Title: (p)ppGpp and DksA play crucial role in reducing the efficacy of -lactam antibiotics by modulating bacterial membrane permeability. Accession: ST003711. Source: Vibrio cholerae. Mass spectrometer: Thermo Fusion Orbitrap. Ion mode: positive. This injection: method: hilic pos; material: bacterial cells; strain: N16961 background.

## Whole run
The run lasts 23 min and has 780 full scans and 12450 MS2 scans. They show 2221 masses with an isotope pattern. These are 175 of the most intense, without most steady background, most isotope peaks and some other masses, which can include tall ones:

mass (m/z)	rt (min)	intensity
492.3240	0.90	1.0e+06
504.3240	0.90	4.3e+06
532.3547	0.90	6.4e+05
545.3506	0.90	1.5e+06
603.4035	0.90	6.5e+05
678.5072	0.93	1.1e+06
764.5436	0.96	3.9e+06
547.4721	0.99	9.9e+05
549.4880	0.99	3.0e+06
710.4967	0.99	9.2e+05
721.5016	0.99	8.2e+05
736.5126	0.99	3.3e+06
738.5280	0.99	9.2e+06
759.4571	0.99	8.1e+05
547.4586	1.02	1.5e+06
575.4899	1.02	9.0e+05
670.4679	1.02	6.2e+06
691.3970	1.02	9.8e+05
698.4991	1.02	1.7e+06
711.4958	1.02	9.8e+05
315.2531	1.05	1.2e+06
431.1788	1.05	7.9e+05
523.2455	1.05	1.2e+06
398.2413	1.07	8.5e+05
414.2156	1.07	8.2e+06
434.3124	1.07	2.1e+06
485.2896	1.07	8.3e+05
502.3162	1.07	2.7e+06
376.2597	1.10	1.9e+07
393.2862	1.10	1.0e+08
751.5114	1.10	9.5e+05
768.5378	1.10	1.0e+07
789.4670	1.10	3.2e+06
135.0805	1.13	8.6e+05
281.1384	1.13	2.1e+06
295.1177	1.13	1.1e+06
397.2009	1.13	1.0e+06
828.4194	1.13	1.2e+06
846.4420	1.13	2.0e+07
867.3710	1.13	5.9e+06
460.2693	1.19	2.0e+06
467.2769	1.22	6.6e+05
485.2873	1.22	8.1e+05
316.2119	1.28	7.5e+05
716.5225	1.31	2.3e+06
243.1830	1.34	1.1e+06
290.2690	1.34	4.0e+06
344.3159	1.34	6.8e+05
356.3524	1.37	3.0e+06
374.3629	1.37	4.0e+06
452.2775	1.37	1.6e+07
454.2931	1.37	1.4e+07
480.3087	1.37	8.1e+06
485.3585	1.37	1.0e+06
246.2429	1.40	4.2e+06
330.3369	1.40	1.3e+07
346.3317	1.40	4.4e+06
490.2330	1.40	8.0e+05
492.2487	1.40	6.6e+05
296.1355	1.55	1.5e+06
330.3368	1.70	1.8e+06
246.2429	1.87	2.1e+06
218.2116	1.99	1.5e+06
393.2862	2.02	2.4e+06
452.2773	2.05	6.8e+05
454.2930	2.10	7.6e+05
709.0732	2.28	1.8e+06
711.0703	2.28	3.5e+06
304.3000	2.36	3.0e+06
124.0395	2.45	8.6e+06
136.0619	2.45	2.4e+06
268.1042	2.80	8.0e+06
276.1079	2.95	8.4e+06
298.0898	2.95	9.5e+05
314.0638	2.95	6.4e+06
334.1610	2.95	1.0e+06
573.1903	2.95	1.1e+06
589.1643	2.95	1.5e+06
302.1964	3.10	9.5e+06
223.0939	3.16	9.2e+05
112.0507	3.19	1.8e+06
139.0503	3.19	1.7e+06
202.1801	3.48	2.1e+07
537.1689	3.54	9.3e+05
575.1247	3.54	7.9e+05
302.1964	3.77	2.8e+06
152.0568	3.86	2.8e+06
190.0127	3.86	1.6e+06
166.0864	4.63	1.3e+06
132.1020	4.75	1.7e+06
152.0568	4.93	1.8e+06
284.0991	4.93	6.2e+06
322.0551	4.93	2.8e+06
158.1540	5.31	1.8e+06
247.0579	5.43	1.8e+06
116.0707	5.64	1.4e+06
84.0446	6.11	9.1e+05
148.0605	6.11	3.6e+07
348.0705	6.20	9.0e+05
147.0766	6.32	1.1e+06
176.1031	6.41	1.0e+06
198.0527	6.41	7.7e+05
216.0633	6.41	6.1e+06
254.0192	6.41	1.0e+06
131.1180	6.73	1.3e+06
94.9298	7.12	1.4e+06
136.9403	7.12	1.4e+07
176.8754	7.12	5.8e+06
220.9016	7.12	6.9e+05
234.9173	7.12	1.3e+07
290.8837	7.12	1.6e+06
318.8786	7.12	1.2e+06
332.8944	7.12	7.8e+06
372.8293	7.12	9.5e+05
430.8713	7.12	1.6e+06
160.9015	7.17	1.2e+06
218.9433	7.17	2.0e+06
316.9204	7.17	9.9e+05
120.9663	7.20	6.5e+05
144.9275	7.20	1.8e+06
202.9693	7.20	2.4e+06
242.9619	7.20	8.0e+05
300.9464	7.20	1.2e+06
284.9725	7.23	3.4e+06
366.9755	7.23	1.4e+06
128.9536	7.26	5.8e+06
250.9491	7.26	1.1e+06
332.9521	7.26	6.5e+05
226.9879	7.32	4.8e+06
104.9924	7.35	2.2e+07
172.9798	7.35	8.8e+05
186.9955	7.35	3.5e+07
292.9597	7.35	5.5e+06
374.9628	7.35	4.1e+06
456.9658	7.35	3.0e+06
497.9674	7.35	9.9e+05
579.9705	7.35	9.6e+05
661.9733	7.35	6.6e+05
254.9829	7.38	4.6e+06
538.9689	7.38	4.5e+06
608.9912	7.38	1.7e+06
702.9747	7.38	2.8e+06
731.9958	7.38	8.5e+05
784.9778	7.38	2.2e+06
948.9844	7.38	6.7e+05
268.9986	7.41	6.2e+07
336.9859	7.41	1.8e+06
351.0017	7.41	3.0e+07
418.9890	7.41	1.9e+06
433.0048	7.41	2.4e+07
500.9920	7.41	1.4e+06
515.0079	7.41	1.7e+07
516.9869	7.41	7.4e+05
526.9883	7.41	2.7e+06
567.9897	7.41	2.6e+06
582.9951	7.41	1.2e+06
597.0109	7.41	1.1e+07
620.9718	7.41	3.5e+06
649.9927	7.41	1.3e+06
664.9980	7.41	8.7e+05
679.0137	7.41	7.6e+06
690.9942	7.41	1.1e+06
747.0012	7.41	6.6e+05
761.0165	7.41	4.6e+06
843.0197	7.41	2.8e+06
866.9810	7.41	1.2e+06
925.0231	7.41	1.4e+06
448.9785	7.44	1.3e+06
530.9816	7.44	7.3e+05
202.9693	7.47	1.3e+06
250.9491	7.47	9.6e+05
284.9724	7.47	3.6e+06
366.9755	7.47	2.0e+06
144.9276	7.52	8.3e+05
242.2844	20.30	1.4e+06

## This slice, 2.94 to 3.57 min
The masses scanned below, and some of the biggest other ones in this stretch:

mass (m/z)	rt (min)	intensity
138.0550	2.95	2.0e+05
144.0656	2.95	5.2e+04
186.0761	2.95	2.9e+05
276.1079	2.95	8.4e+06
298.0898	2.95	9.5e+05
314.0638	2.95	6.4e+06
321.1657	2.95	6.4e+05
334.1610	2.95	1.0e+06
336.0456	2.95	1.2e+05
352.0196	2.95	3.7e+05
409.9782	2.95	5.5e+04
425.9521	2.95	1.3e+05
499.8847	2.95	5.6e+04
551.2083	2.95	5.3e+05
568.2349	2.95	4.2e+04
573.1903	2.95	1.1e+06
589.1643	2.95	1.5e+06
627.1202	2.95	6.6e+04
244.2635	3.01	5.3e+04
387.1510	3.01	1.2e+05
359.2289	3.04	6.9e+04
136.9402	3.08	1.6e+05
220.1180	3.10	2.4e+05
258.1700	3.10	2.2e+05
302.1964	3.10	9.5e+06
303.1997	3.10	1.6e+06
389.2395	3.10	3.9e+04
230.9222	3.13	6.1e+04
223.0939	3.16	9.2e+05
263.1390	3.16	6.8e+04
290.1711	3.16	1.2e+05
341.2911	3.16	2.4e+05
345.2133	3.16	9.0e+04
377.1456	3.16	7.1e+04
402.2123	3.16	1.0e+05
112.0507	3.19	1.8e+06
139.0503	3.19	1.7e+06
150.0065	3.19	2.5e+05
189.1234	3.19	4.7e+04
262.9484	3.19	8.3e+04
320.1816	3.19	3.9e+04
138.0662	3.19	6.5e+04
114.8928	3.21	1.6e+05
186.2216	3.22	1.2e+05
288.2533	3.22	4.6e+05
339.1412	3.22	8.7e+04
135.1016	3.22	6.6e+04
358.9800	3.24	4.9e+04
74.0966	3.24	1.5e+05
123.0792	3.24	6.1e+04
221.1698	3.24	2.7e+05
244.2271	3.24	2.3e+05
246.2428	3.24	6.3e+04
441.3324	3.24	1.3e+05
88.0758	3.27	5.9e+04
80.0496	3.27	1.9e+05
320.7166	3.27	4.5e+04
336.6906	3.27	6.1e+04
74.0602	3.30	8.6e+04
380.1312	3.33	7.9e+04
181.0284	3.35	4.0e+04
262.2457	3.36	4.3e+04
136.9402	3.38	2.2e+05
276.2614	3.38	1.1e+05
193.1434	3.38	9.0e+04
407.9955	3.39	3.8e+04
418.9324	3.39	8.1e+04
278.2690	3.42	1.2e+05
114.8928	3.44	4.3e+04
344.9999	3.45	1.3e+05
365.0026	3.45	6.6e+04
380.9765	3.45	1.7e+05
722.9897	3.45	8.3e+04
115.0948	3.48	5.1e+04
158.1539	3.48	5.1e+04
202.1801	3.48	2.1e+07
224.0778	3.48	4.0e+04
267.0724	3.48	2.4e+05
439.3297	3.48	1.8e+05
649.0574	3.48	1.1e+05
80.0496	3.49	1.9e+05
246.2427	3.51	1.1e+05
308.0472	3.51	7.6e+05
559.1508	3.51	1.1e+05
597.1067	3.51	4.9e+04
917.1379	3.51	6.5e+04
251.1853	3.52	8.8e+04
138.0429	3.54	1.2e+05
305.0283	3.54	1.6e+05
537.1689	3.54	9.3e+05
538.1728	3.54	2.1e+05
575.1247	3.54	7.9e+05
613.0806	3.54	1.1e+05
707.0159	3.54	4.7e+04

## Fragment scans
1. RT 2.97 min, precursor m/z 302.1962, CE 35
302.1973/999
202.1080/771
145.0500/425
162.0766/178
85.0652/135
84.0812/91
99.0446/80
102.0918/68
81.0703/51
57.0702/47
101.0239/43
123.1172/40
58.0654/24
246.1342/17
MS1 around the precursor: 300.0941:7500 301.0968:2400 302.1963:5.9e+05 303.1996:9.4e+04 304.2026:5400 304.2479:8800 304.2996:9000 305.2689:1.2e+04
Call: Likely CC1(C)CC(O)CC(C)(C)N1CCOC(=O)CCC(=O)O (C15H27NO5, [M+H]+). Confidence 0.72.
Assigned peaks:
- 302.1973: C15H28NO5+ precursor
- 202.1080: C9H16NO4+
- 162.0766: C6H12NO4+
- 145.0500: C6H9O4+
- 123.1172: C9H15+
- 102.0918: C5H12NO+
- 101.0239: C4H5O3+
- 99.0446: C5H7O2+
- 85.0652: C5H9O+
- 84.0812: C5H10N+ tetrahydropyridinium (piperidine type)
- 81.0703: C6H9+
- 57.0702: C4H9+
Structure candidates for C15H27NO5 [M+H]+, most likely first:
- 0.72 CC1(C)CC(O)CC(C)(C)N1CCOC(=O)CCC(=O)O
- 0.28 other

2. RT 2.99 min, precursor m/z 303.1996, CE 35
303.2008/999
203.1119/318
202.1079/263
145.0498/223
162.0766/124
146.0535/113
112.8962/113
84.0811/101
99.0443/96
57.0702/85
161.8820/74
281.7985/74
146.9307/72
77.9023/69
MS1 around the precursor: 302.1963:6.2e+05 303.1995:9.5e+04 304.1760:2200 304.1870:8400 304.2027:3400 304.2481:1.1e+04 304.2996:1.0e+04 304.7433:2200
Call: Ion formula C15H28NO5+; adduct and structure open. The selected precursor is its M+1 isotope peak.

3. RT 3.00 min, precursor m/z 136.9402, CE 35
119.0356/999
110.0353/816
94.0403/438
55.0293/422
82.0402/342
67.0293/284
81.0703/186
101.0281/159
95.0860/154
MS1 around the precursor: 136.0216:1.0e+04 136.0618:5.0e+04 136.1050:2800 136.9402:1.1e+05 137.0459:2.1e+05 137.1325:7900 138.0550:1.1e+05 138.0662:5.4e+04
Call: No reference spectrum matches. No confident formula. The spectrum may be mixed.

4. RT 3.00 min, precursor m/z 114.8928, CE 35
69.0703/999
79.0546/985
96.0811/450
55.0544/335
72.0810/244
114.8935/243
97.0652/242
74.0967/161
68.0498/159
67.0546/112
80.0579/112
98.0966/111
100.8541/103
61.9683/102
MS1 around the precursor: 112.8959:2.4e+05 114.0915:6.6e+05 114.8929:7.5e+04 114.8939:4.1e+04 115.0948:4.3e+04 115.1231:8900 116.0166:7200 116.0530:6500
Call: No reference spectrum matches. No confident formula. The spectrum may be mixed.

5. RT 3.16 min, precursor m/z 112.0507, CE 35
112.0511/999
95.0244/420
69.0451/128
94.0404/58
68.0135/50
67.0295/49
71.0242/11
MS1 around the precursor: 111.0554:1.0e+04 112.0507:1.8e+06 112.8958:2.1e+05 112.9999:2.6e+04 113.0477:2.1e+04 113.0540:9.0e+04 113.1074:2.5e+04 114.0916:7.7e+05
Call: Neutral formula C4H5N3O ([M+H]+); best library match Cytosine, SMILES N=c1ccnc(O)[nH]1. Belongs to Diazines.
Assigned peaks:
- 112.0511: C4H6N3O+ precursor
- 95.0244: C4H3N2O+
- 94.0404: C4H4N3+
- 71.0242: C2H3N2O+
- 69.0451: C3H5N2+
- 68.0135: C3H2NO+
- 67.0295: C3H3N2+

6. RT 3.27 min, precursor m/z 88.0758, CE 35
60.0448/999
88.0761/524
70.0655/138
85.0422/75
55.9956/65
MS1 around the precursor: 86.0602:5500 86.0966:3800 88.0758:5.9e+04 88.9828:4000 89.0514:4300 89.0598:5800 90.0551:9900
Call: Ion C4H10NO+, likely [M+H]+ of C4H9NO; structure open. Confidence 0.87.
Assigned peaks:
- 88.0761: C4H10NO+ precursor
- 70.0655: C4H8N+
- 60.0448: C2H6NO+

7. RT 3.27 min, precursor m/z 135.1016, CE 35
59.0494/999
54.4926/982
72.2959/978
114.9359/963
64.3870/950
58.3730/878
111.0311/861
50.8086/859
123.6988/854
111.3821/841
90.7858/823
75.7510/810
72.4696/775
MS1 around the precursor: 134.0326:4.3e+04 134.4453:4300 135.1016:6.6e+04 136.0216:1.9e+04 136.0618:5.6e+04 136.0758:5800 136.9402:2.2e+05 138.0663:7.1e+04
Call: Ion C6H15O3+, likely [M+H]+ of C6H14O3; structure open. Some main peaks are unassigned, so the spectrum may be mixed.

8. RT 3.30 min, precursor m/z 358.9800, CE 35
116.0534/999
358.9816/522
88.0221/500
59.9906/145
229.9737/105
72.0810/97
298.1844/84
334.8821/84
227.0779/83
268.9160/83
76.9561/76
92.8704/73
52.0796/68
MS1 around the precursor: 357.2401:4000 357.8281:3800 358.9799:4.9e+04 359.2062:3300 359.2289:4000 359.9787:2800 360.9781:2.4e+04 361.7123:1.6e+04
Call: Likely aluminium adduct ion: AlC15H8O7S+. Confidence 0.62.

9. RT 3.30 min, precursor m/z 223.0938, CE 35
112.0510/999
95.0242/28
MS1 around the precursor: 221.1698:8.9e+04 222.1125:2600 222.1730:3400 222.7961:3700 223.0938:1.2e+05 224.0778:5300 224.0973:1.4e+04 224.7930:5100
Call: Elutes with scan 5, and together they fit one molecule, C4H5N3O, as [M+H]+ there and [2M+H]+ here. So this ion is probably C8H11N6O2+.
Assigned peaks:
- 112.0510: C4H6N3O+

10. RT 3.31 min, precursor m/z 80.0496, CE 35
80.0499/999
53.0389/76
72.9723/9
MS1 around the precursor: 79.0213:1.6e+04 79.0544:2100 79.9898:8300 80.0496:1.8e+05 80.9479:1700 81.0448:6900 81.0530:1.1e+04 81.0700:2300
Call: Ion formula C5H6N+; adduct and structure open. A better scan would help confirm this. Confidence 0.98.
Assigned peaks:
- 80.0499: C5H6N+ precursor
- 53.0389: C4H5+

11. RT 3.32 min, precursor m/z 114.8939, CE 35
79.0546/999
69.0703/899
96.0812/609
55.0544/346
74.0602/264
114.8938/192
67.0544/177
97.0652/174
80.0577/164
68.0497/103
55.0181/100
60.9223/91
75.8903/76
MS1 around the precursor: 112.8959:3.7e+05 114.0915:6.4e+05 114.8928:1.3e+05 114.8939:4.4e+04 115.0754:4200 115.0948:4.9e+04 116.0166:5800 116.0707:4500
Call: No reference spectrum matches. No confident formula.

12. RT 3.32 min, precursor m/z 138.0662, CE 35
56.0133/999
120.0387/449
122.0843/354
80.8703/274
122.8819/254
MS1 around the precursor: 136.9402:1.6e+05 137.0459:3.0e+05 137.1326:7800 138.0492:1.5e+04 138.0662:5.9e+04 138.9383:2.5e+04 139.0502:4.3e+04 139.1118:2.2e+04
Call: Ion formula probably C6H8N3O+.

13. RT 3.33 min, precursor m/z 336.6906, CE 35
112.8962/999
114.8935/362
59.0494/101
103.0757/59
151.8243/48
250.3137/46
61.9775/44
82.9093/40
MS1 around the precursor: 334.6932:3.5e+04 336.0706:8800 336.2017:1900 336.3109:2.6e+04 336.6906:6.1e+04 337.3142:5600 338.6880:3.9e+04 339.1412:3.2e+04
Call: Likely inorganic or metal-containing ion. Confidence 0.80.

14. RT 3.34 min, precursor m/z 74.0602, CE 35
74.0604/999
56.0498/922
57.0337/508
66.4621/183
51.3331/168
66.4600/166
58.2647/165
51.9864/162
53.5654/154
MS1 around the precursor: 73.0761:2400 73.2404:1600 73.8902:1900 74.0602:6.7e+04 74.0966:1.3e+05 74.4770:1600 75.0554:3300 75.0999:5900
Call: Ion formula C3H8NO+; adduct and structure open. Confidence 0.99. The spectrum may be mixed.
Assigned peaks:
- 74.0604: C3H8NO+ precursor
- 57.0337: C3H5O+
- 56.0498: C3H6N+
Structure candidates for C3H7NO [M+H]+, most likely first:
- 0.08 2-aminoprop-2-en-1-ol, C=C(N)CO
- 0.07 N-Methylacetamide, CNC(C)=O
- 0.06 Propanamide, CCC(N)=O
- 0.05 Aminoacetone, CC(=O)CN
- 0.03 3-aminoprop-2-en-1-ol, NC=CCO
- 0.71 other

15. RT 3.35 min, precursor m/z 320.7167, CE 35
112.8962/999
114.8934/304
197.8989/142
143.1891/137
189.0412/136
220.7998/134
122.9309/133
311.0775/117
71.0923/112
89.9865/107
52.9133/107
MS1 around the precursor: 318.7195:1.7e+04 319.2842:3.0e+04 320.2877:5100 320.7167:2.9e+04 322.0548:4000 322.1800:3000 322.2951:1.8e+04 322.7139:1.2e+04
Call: Likely inorganic or metal-containing ion. Confidence 0.65.

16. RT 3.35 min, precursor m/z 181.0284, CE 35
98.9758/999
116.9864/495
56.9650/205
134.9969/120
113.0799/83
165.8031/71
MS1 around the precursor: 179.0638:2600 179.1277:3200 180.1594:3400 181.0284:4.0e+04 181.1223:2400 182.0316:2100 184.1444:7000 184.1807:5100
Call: Likely inorganic or metal-containing ion. Confidence 0.80.

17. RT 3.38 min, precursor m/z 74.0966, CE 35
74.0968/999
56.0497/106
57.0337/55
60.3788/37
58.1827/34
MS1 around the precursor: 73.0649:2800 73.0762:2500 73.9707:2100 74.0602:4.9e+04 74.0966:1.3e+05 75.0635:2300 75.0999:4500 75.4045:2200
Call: Ion formula C4H12N+; adduct and structure open.

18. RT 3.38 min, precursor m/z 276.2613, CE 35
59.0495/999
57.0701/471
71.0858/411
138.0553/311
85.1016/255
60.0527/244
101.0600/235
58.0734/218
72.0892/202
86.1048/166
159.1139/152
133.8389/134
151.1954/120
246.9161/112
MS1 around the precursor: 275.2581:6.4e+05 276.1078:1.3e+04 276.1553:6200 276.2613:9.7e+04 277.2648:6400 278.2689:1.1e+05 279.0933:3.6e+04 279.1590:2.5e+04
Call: Ion C16H35O3+, likely [M+H]+ of C16H34O3; structure open. The selected precursor is its M+1 isotope peak. Confidence 0.90.

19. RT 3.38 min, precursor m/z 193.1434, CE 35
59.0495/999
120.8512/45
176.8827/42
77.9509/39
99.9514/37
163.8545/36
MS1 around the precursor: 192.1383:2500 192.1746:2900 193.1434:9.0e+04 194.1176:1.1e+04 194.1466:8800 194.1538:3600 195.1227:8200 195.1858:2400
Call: Ion formula probably C9H21O4+. Confidence 0.89.
Assigned peaks:
- 59.0495: C3H7O+

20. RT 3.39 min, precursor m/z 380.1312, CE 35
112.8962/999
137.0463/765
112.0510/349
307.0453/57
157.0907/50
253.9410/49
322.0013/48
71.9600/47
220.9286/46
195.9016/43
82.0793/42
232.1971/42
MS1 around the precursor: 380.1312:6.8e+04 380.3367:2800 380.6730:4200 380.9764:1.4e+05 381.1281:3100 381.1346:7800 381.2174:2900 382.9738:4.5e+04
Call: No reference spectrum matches. No confident formula.

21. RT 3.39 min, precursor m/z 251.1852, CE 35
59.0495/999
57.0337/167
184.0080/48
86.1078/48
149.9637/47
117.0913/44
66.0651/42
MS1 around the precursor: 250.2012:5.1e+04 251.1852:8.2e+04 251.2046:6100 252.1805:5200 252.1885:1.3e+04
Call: Tentatively Tetrapropylene glycol, CC(O)COC(C)COC(C)COC(C)CO or a related isomer (C12H26O5, [M+H]+). Confidence 0.51. Class: Organooxygen compounds.
Assigned peaks:
- 117.0913: C6H13O2+
- 59.0495: C3H7O+
- 57.0337: C3H5O+
Structure candidates for C12H26O5 [M+H]+, most likely first:
- 0.38 Tetrapropylene glycol, CC(O)COC(C)COC(C)COC(C)CO
- 0.07 CC(O)COCC(C)OC(C)COCC(C)O
- 0.06 1-[2-[2-(2-hydroxypropoxy)propoxy]propoxy]propan-2-ol, CC(O)COCC(C)OCC(C)OCC(C)O
- 0.04 3-[3-[3-(3-hydroxypropoxy)propoxy]propoxy]propan-1-ol, OCCCOCCCOCCCOCCCO
- 0.45 other

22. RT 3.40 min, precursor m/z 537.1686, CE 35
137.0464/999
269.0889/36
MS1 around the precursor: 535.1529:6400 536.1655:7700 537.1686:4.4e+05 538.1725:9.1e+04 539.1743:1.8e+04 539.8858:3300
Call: Ion formula C20H25N8O10+; adduct and structure open. Confidence 0.99. Class: Purine nucleosides.
Assigned peaks:
- 137.0464: C5H5N4O+

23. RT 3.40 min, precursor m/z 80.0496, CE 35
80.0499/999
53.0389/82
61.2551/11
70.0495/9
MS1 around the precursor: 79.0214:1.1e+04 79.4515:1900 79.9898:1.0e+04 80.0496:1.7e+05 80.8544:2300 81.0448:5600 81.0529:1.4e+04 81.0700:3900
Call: Ion formula C5H6N+; adduct and structure open. A better scan would help confirm this. Confidence 0.98.
Assigned peaks:
- 80.0499: C5H6N+ precursor
- 53.0389: C4H5+

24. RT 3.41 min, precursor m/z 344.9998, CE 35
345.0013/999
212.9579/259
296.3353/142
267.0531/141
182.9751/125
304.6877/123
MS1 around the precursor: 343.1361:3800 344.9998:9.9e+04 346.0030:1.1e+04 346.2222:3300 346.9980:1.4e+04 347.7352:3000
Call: Likely inorganic or metal-containing ion. Confidence 0.65.

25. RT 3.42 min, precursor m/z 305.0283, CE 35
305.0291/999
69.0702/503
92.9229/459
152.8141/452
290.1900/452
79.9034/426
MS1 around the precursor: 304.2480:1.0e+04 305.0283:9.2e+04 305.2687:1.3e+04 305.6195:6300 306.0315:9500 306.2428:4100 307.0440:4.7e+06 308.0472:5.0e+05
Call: Ion formula C10H10KN4O5+; adduct and structure open. This ion alone may not settle the call. Some main peaks are unassigned, so the spectrum may be mixed.

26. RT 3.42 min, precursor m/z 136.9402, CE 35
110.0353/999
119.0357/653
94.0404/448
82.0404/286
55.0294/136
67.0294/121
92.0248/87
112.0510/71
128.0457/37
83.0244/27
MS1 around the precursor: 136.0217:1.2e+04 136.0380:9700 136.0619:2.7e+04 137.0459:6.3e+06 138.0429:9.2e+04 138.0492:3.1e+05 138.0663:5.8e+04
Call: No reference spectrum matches. No confident formula. The spectrum may be mixed.

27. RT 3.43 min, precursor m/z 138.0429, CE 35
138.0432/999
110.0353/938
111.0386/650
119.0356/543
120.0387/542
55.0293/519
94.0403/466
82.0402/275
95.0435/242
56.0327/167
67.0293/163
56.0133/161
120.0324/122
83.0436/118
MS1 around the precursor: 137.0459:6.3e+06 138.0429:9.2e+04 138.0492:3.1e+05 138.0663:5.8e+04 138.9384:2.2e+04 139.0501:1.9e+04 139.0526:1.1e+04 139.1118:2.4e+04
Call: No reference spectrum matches. No confident formula. The spectrum may be mixed.

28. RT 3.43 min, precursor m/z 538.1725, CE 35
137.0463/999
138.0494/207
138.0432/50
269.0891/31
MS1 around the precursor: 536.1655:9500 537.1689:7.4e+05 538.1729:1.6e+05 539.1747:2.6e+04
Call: Ion formula C20H25N8O10+; adduct and structure open. The selected precursor is its M+1 isotope peak. Confidence 0.96.

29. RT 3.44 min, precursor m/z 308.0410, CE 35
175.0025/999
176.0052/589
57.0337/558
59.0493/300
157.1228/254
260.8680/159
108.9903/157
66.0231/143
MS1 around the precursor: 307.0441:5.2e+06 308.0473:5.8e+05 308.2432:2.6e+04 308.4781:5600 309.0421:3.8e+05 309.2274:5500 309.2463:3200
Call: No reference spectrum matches. No confident formula. The spectrum may be mixed.

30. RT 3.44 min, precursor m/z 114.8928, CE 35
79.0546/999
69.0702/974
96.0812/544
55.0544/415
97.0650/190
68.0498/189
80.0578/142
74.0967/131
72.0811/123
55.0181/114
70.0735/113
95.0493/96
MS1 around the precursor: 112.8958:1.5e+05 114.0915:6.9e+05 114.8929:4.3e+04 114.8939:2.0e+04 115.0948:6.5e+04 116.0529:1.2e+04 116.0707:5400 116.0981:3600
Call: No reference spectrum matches. No confident formula. The spectrum may be mixed.

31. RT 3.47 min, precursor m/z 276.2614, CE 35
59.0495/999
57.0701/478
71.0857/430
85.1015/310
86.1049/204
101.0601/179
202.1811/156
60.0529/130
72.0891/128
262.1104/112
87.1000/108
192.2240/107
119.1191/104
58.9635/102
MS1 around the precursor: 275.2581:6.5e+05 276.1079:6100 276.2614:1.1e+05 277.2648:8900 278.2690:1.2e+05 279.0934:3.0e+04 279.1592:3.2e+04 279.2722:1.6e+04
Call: Ion C16H35O3+, likely [M+H]+ of C16H34O3; structure open. The selected precursor is its M+1 isotope peak. Confidence 0.90.

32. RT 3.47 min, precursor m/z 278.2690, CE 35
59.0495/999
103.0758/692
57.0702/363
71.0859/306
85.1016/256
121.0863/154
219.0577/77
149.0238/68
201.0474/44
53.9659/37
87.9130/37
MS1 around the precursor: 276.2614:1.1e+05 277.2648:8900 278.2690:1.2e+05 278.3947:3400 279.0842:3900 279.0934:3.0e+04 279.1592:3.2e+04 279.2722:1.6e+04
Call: Tentatively 1-[2-(2-methoxyethoxy)ethoxy]decane, CCCCCCCCCCOCCOCCOC or a related isomer (C15H32O3, [M+NH4]+). Confidence 0.52. Class: Organooxygen compounds.
Assigned peaks:
- 121.0863: C5H13O3+
- 103.0758: C5H11O2+
- 85.1016: C6H13+
- 71.0859: C5H11+
- 59.0495: C3H7O+
- 57.0702: C4H9+

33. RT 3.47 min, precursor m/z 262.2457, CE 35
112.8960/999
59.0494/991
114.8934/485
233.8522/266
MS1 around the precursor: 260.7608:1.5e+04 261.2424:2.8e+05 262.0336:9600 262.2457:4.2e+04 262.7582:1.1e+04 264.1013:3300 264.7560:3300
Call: Ion formula C15H33O3+; adduct and structure open. The selected precursor is its M+1 isotope peak.

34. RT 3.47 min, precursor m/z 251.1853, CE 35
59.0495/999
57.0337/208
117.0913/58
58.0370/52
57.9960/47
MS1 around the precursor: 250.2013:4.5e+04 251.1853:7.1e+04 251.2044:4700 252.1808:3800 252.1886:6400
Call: Tentatively Tetrapropylene glycol, CC(O)COC(C)COC(C)COC(C)CO (C12H26O5, [M+H]+). Confidence 0.53. Class: Organooxygen compounds.
Assigned peaks:
- 117.0913: C6H13O2+
- 59.0495: C3H7O+
- 57.0337: C3H5O+
Structure candidates for C12H26O5 [M+H]+, most likely first:
- 0.53 Tetrapropylene glycol, CC(O)COC(C)COC(C)COC(C)CO
- 0.06 CC(O)COC(C)COCC(C)OCC(C)O
- 0.05 1-[2-[2-(2-hydroxypropoxy)propoxy]propoxy]propan-2-ol, CC(O)COCC(C)OCC(C)OCC(C)O
- 0.05 CC(O)COCC(C)OC(C)COCC(C)O
- 0.05 3-[3-[3-(3-hydroxypropoxy)propoxy]propoxy]propan-1-ol, OCCCOCCCOCCCOCCCO
- 0.26 other

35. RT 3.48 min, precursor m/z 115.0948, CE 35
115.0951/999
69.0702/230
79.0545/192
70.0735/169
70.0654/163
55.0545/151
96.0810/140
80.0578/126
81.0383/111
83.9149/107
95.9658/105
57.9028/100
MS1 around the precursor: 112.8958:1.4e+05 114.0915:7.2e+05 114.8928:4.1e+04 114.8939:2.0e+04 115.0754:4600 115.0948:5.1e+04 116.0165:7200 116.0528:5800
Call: Tentatively Caprolactam, OC1=NCCCCC1 (C6H11NO, [M+H]+). The selected precursor is its M+1 isotope peak. Confidence 0.68. The spectrum may be mixed.

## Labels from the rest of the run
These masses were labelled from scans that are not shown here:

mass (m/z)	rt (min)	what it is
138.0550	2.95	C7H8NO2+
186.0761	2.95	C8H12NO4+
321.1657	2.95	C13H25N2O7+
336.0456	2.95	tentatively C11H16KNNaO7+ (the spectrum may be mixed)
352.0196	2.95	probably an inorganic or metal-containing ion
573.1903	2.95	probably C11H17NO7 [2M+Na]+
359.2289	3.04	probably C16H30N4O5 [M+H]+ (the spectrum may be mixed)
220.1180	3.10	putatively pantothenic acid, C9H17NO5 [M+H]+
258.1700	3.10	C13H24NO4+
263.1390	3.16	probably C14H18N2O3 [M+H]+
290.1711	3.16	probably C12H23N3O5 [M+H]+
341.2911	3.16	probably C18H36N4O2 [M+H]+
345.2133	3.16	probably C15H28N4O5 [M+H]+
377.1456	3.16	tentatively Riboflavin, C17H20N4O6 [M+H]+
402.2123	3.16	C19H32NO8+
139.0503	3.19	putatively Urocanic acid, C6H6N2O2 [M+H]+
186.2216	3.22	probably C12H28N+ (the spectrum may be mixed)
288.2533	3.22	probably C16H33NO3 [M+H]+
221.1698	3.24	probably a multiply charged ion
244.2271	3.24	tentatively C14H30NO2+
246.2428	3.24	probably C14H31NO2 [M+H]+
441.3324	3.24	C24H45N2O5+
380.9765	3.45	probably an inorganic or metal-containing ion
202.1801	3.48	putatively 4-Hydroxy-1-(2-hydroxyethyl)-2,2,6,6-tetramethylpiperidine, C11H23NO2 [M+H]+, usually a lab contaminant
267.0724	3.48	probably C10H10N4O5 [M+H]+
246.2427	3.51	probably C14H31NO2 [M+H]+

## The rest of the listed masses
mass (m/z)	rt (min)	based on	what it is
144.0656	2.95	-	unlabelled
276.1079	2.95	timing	probably [M+H]+ of the molecule that gives 573.1903 (C11H17NO7)
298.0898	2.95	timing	probably [M+Na]+ of the molecule that gives 573.1903 (C11H17NO7)
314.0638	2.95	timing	probably [M+K]+ of the molecule that gives 573.1903 (C11H17NO7)
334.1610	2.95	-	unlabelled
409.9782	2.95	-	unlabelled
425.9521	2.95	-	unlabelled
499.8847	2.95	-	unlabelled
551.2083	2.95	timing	probably [2M+H]+ of the molecule that gives 573.1903 (C11H17NO7)
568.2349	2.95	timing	probably [2M+NH4]+ of the molecule that gives 573.1903 (C11H17NO7)
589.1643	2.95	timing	probably [2M+K]+ of the molecule that gives 573.1903 (C11H17NO7)
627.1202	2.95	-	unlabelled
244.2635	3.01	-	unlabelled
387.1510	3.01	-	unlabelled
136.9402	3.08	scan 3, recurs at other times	unlabelled (perhaps background, or a peak's tail)
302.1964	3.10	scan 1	likely CC1(C)CC(O)CC(C)(C)N1CCOC(=O)CCC(=O)O, C15H27NO5 [M+H]+, usually a lab contaminant
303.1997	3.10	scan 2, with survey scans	probably an isotope peak of 302.1964
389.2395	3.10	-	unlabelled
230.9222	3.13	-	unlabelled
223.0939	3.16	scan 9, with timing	probably [2M+H]+ of the molecule that gives 112.0507 (putatively Cytosine)
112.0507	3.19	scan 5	putatively Cytosine, C4H5N3O [M+H]+
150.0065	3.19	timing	probably [M+K]+ of the molecule that gives 112.0507 (putatively Cytosine)
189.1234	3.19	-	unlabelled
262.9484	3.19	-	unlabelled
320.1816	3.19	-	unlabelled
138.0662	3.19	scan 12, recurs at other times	tentatively C6H8N3O+ (perhaps background, or a peak's tail)
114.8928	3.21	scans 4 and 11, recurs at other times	unlabelled (perhaps background, or a peak's tail)
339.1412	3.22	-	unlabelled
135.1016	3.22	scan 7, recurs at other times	probably C6H14O3 [M+H]+ (the spectrum may be mixed) (perhaps background, or a peak's tail)
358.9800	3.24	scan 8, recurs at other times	probably an aluminium adduct ion (perhaps background, or a peak's tail)
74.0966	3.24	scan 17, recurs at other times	probably C4H12N+ (perhaps background, or a peak's tail)
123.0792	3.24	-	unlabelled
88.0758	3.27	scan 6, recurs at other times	probably C4H9NO [M+H]+ (perhaps background, or a peak's tail)
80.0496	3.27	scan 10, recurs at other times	probably C5H6N+ (perhaps background, or a peak's tail)
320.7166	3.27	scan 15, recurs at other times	probably an inorganic or metal-containing ion (perhaps background, or a peak's tail)
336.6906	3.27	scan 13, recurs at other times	probably an inorganic or metal-containing ion (perhaps background, or a peak's tail)
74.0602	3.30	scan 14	C3H8NO+ (the spectrum may be mixed)
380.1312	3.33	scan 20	unlabelled
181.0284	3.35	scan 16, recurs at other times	probably an inorganic or metal-containing ion (perhaps background, or a peak's tail)
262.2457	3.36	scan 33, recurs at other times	perhaps an isotope peak of C15H33O3+ (perhaps background, or a peak's tail)
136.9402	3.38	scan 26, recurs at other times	unlabelled (perhaps background, or a peak's tail)
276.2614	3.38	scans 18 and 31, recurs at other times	perhaps an isotope peak of C16H35O3+ (perhaps background, or a peak's tail)
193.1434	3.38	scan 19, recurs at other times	tentatively C9H21O4+ (perhaps background, or a peak's tail)
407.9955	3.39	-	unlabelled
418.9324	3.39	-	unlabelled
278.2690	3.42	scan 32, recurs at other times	tentatively 1-[2-(2-methoxyethoxy)ethoxy]decane or an isomer, C15H32O3 [M+NH4]+, usually a lab contaminant (perhaps background, or a peak's tail)
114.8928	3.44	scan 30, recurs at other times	unlabelled (perhaps background, or a peak's tail)
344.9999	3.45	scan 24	probably an inorganic or metal-containing ion
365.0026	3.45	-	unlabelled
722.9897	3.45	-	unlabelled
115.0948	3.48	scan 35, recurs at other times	perhaps an isotope peak of C6H12NO+ (perhaps background, or a peak's tail)
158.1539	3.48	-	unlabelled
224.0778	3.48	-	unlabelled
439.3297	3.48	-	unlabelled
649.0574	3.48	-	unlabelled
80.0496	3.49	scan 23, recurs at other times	probably C5H6N+ (perhaps background, or a peak's tail)
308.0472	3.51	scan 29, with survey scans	probably an isotope peak of 307.0440
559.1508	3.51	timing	probably [M+Na]+ of the molecule that gives 537.1689 (C20H24N8O10)
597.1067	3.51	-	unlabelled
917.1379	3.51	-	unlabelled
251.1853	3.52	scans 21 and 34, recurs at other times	tentatively Tetrapropylene glycol or an isomer, C12H26O5 [M+H]+, usually a lab contaminant (perhaps background, or a peak's tail)
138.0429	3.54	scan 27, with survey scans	probably an isotope peak of 137.0459
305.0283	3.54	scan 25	probably C10H10KN4O5+ (the spectrum may be mixed)
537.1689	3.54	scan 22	C20H25N8O10+, which with 559.1508 and 575.1247 fits [M+H]+ of C20H24N8O10
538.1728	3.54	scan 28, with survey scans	probably an isotope peak of 537.1689
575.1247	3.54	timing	probably [M+K]+ of the molecule that gives 537.1689 (C20H24N8O10)
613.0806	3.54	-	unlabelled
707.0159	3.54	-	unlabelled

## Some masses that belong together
- At 2.95 min, 7 masses probably come from one molecule, C11H17NO7: 573.1903 [2M+Na]+, 276.1079 [M+H]+, 298.0898 [M+Na]+, 314.0638 [M+K]+, 551.2083 [2M+H]+, 568.2349 [2M+NH4]+ and 589.1643 [2M+K]+.
- At 3.19 min, 3 masses probably come from one molecule, putatively Cytosine (C4H5N3O): 112.0507 [M+H]+, 150.0065 [M+K]+ and 223.0939 [2M+H]+.
- At 3.54 min, 3 masses probably come from one molecule, C20H24N8O10: 537.1689 [M+H]+, 559.1508 [M+Na]+ and 575.1247 [M+K]+.